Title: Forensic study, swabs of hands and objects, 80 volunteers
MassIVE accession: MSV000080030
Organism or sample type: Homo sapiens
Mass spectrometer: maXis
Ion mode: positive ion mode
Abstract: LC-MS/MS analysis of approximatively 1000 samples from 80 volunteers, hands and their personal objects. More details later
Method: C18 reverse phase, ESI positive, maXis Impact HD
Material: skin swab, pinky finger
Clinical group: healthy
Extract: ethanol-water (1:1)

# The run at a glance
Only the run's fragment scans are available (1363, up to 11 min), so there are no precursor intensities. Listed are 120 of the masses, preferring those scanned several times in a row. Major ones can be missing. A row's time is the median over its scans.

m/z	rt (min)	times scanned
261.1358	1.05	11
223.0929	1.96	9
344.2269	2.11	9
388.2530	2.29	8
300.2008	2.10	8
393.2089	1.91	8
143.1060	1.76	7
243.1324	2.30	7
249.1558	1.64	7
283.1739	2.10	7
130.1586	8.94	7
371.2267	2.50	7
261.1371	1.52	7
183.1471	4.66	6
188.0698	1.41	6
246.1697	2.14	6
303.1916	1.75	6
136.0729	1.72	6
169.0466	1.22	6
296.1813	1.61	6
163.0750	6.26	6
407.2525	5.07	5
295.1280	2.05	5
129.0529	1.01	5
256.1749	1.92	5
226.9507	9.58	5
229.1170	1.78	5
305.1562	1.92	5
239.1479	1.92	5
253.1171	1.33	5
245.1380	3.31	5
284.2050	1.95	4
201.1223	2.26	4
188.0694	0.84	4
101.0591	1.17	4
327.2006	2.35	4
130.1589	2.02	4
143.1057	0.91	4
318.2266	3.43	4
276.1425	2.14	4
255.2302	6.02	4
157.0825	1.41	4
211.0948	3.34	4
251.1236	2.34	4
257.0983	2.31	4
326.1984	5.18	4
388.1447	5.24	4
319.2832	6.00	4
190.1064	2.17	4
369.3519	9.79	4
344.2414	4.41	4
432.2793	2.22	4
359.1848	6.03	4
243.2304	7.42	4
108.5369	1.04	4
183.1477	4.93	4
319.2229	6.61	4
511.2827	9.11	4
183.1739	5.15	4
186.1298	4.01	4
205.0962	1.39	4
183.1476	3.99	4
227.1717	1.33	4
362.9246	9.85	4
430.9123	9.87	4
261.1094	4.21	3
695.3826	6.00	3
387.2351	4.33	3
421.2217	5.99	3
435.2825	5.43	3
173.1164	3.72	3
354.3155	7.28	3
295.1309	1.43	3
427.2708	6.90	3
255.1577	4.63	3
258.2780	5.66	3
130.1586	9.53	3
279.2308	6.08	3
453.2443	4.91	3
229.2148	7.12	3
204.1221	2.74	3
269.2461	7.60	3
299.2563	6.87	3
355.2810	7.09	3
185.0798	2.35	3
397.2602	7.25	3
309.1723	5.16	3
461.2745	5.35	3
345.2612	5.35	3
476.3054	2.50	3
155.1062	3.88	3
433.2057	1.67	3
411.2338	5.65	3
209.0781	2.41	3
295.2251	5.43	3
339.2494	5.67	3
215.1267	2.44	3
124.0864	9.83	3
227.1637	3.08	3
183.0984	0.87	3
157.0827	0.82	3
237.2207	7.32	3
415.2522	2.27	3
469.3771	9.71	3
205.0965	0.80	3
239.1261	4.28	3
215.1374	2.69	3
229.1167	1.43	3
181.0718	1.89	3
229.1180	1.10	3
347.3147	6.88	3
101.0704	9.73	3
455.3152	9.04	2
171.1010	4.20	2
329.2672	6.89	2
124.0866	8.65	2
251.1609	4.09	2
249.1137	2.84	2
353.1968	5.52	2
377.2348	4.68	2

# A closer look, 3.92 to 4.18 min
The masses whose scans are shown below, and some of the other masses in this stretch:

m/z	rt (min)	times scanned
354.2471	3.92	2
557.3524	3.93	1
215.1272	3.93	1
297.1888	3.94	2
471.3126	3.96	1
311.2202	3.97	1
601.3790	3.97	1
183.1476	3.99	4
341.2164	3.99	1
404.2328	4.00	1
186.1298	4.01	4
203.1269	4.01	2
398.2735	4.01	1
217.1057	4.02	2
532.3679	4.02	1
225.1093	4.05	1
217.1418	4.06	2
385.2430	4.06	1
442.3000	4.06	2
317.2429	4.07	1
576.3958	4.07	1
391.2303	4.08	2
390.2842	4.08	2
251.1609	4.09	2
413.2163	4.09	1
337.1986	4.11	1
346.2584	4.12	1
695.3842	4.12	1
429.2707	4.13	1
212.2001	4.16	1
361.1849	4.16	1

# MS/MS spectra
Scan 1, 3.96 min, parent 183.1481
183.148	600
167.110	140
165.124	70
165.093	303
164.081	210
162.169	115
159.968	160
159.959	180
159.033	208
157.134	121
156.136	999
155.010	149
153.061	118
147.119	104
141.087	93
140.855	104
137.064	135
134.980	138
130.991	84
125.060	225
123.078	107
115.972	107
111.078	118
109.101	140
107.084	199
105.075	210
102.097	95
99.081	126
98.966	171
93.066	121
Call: Best ion formula, uncertain: C10H19N2O+. This scan alone may not settle the call. Some main peaks are unassigned, so the spectrum may be mixed.

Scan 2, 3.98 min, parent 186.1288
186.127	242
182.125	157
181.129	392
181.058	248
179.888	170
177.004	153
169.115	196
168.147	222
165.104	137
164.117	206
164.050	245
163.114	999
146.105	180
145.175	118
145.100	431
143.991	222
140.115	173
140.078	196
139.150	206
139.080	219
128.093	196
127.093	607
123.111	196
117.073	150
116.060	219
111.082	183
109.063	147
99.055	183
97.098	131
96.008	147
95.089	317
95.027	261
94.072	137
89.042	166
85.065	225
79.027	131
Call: By mass alone: 145.100 C11H13+.

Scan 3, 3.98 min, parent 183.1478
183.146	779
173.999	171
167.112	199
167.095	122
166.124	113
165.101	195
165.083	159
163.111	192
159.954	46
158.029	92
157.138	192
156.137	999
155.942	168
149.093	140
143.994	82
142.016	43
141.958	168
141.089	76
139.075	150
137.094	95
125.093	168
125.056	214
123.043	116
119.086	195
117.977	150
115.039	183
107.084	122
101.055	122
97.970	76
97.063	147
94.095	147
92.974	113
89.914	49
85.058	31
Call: Neutral losses: HCN to 156.137. Tentative formulas, best first: C10H19N2O+ 0.12.

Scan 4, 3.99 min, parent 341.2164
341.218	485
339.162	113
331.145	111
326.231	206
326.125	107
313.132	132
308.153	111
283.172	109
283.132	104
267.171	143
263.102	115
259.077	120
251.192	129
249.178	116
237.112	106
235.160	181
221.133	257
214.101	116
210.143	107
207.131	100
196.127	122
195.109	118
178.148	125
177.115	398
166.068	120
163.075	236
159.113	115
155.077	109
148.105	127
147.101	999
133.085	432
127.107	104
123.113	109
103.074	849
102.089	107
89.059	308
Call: Ion C15H33O8+, likely [M+H]+ of C15H32O8; structure open.

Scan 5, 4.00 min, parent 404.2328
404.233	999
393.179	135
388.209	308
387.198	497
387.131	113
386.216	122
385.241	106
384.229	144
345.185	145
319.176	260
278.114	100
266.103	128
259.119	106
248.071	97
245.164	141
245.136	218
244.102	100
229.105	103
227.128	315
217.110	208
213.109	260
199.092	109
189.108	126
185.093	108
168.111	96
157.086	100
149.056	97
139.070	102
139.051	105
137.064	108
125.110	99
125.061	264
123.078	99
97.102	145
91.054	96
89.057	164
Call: By mass alone: 97.102 C7H13+, 91.054 C7H7+.

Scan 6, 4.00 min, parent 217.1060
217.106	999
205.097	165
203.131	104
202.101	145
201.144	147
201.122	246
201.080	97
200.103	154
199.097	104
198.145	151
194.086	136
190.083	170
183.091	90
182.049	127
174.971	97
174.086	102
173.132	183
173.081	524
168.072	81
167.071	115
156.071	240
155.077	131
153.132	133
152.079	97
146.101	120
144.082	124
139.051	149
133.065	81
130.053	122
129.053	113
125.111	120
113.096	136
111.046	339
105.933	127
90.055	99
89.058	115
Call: Best ion formula, uncertain: C10H17O5+. Some main peaks are unassigned, so the spectrum may be mixed.

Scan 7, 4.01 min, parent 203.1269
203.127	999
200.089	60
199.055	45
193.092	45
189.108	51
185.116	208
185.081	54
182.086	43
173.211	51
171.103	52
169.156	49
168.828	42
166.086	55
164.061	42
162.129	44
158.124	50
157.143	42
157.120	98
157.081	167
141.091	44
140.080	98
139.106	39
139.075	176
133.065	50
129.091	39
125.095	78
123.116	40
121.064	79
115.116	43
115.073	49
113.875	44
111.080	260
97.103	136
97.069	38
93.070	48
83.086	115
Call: Ion C10H19O4+, likely [M+H]+ of C10H18O4; structure open.

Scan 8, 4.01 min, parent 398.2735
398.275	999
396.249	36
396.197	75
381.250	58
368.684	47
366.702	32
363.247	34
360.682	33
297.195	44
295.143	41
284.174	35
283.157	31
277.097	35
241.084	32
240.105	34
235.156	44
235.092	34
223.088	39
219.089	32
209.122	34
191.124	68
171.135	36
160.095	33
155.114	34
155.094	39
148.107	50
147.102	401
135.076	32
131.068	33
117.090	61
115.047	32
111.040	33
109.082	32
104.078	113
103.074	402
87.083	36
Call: Best ion formula, uncertain: C18H40NO8+.
Peak assignments: m/z 103.074 C5H11O2+; m/z 117.090 C6H13O2+; m/z 147.102 C7H15O3+; m/z 240.105 C8H18NO7+; m/z 381.250 C18H37O8+ (loss of NH3); m/z 398.275 C18H40NO8+ precursor

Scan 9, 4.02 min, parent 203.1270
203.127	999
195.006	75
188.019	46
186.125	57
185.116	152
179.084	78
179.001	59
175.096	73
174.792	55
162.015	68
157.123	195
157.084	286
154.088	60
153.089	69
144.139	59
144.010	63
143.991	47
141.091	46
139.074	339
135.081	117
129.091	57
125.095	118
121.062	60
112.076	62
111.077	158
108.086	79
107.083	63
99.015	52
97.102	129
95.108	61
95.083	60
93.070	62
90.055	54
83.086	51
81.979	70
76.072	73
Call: Ion C10H19O4+, likely [M+H]+ of C10H18O4; structure open.

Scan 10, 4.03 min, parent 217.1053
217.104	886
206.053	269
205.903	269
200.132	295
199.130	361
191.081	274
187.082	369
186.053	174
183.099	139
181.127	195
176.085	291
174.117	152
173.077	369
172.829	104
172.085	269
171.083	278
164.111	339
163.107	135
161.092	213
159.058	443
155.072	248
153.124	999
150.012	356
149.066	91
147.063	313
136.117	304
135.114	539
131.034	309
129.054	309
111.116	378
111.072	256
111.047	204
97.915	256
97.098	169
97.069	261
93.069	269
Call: Neutral losses: CH3NO to 172.085. By mass alone: 163.107 C6H15N2O3+, 111.116 C8H15+, 93.069 C7H9+.

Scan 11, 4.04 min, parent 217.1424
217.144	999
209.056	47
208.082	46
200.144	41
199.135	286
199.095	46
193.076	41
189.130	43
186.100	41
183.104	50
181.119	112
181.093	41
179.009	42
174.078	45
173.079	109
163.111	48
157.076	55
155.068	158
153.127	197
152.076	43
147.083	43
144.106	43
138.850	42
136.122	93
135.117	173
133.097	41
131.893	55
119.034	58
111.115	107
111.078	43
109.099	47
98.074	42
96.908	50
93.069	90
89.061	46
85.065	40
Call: Best ion formula, uncertain: C11H21O4+.

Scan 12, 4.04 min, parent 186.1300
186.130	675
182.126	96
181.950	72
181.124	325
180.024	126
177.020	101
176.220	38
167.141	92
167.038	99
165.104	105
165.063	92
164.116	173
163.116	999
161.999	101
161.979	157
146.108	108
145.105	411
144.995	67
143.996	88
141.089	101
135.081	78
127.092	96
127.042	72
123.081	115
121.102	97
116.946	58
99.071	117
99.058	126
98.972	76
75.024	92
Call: Not annotated.

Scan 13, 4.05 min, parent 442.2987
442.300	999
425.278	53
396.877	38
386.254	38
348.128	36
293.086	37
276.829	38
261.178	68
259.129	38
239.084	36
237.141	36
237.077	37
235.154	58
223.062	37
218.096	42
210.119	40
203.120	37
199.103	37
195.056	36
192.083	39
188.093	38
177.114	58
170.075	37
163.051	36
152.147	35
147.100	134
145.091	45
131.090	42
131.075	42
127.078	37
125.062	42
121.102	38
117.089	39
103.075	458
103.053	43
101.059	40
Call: By mass alone: 121.102 C9H13+, 103.053 C8H7+.

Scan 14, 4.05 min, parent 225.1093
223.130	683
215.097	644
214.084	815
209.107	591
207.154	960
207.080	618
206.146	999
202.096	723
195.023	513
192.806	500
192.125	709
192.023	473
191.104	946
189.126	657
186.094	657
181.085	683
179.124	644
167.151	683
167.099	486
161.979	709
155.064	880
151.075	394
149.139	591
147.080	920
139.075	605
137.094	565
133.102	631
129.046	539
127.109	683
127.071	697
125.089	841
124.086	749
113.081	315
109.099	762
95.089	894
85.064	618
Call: Appears at about the same time as scan 7, and the two masses fit one molecule, C10H18O4, as [M+H]+ there and [M+Na]+ here. Going by this scan only: By mass alone: 149.139 C5H17N4O+, 124.086 C6H10N3+.

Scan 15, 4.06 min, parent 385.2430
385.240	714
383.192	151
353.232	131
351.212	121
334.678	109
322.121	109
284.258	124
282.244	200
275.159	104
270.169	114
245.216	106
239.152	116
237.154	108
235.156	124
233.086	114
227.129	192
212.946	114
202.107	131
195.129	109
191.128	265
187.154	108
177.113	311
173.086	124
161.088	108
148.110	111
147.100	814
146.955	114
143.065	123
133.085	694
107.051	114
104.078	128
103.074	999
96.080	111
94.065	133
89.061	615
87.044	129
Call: Tentatively COCCOCCOCCOCCOCCOCCOCCOCCO (C17H36O9, [M+H]+).

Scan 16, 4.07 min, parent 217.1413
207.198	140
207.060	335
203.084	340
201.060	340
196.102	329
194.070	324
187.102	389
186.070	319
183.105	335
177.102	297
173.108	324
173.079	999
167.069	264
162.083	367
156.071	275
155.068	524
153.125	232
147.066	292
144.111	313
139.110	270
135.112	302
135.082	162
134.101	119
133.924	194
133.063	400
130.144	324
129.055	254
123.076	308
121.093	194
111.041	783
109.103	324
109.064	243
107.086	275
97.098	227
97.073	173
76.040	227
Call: Best ion formula, uncertain: C11H21O4+. This scan alone may not settle the call. Some main peaks are unassigned, so the spectrum may be mixed.

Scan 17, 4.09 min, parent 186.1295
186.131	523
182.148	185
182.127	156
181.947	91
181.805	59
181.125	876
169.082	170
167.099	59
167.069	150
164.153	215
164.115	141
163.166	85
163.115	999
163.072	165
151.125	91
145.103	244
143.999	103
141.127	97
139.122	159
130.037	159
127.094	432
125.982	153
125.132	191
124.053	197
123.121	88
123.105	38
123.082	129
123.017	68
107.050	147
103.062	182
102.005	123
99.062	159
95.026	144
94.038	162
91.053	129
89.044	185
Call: By mass alone: 125.132 C9H17+.

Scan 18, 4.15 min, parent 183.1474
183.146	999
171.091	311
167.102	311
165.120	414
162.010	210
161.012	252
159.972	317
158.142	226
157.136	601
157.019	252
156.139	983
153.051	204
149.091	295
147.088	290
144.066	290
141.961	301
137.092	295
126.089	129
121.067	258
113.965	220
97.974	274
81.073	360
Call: No annotation.

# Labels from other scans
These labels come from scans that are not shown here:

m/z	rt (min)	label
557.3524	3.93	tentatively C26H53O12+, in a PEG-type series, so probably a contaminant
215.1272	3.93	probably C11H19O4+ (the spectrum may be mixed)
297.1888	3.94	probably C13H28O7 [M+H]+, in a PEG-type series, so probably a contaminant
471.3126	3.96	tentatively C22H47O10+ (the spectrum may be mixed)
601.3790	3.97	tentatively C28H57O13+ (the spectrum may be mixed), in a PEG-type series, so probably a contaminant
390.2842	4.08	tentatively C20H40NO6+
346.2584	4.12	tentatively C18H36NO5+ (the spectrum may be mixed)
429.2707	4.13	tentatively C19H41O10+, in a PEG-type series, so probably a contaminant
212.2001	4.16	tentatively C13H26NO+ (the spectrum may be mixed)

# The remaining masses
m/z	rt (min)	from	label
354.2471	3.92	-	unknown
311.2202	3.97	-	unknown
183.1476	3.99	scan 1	tentatively C10H19N2O+ (the spectrum may be mixed)
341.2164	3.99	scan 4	probably C15H32O8 [M+H]+, in a PEG-type series, so probably a contaminant
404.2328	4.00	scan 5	unknown
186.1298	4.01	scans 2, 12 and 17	unknown
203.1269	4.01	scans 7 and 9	probably C10H18O4 [M+H]+
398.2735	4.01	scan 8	tentatively C18H40NO8+
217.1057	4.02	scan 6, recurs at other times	tentatively C10H17O5+ (the spectrum may be mixed) (perhaps background, or a peak's tail)
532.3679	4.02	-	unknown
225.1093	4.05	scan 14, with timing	probably [M+Na]+ of the molecule that gives 203.1269 (C10H18O4)
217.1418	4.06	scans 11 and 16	tentatively C11H21O4+
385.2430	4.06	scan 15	tentatively COCCOCCOCCOCCOCCOCCOCCOCCO, C17H36O9 [M+H]+, usually a lab contaminant
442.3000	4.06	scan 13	unknown
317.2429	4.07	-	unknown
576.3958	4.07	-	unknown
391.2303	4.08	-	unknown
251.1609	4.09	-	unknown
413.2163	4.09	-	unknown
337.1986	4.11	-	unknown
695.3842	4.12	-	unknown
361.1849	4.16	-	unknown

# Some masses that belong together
- At 4.01 min, 2 masses probably come from one molecule, C10H18O4: 203.1269 [M+H]+ and 225.1093 [M+Na]+.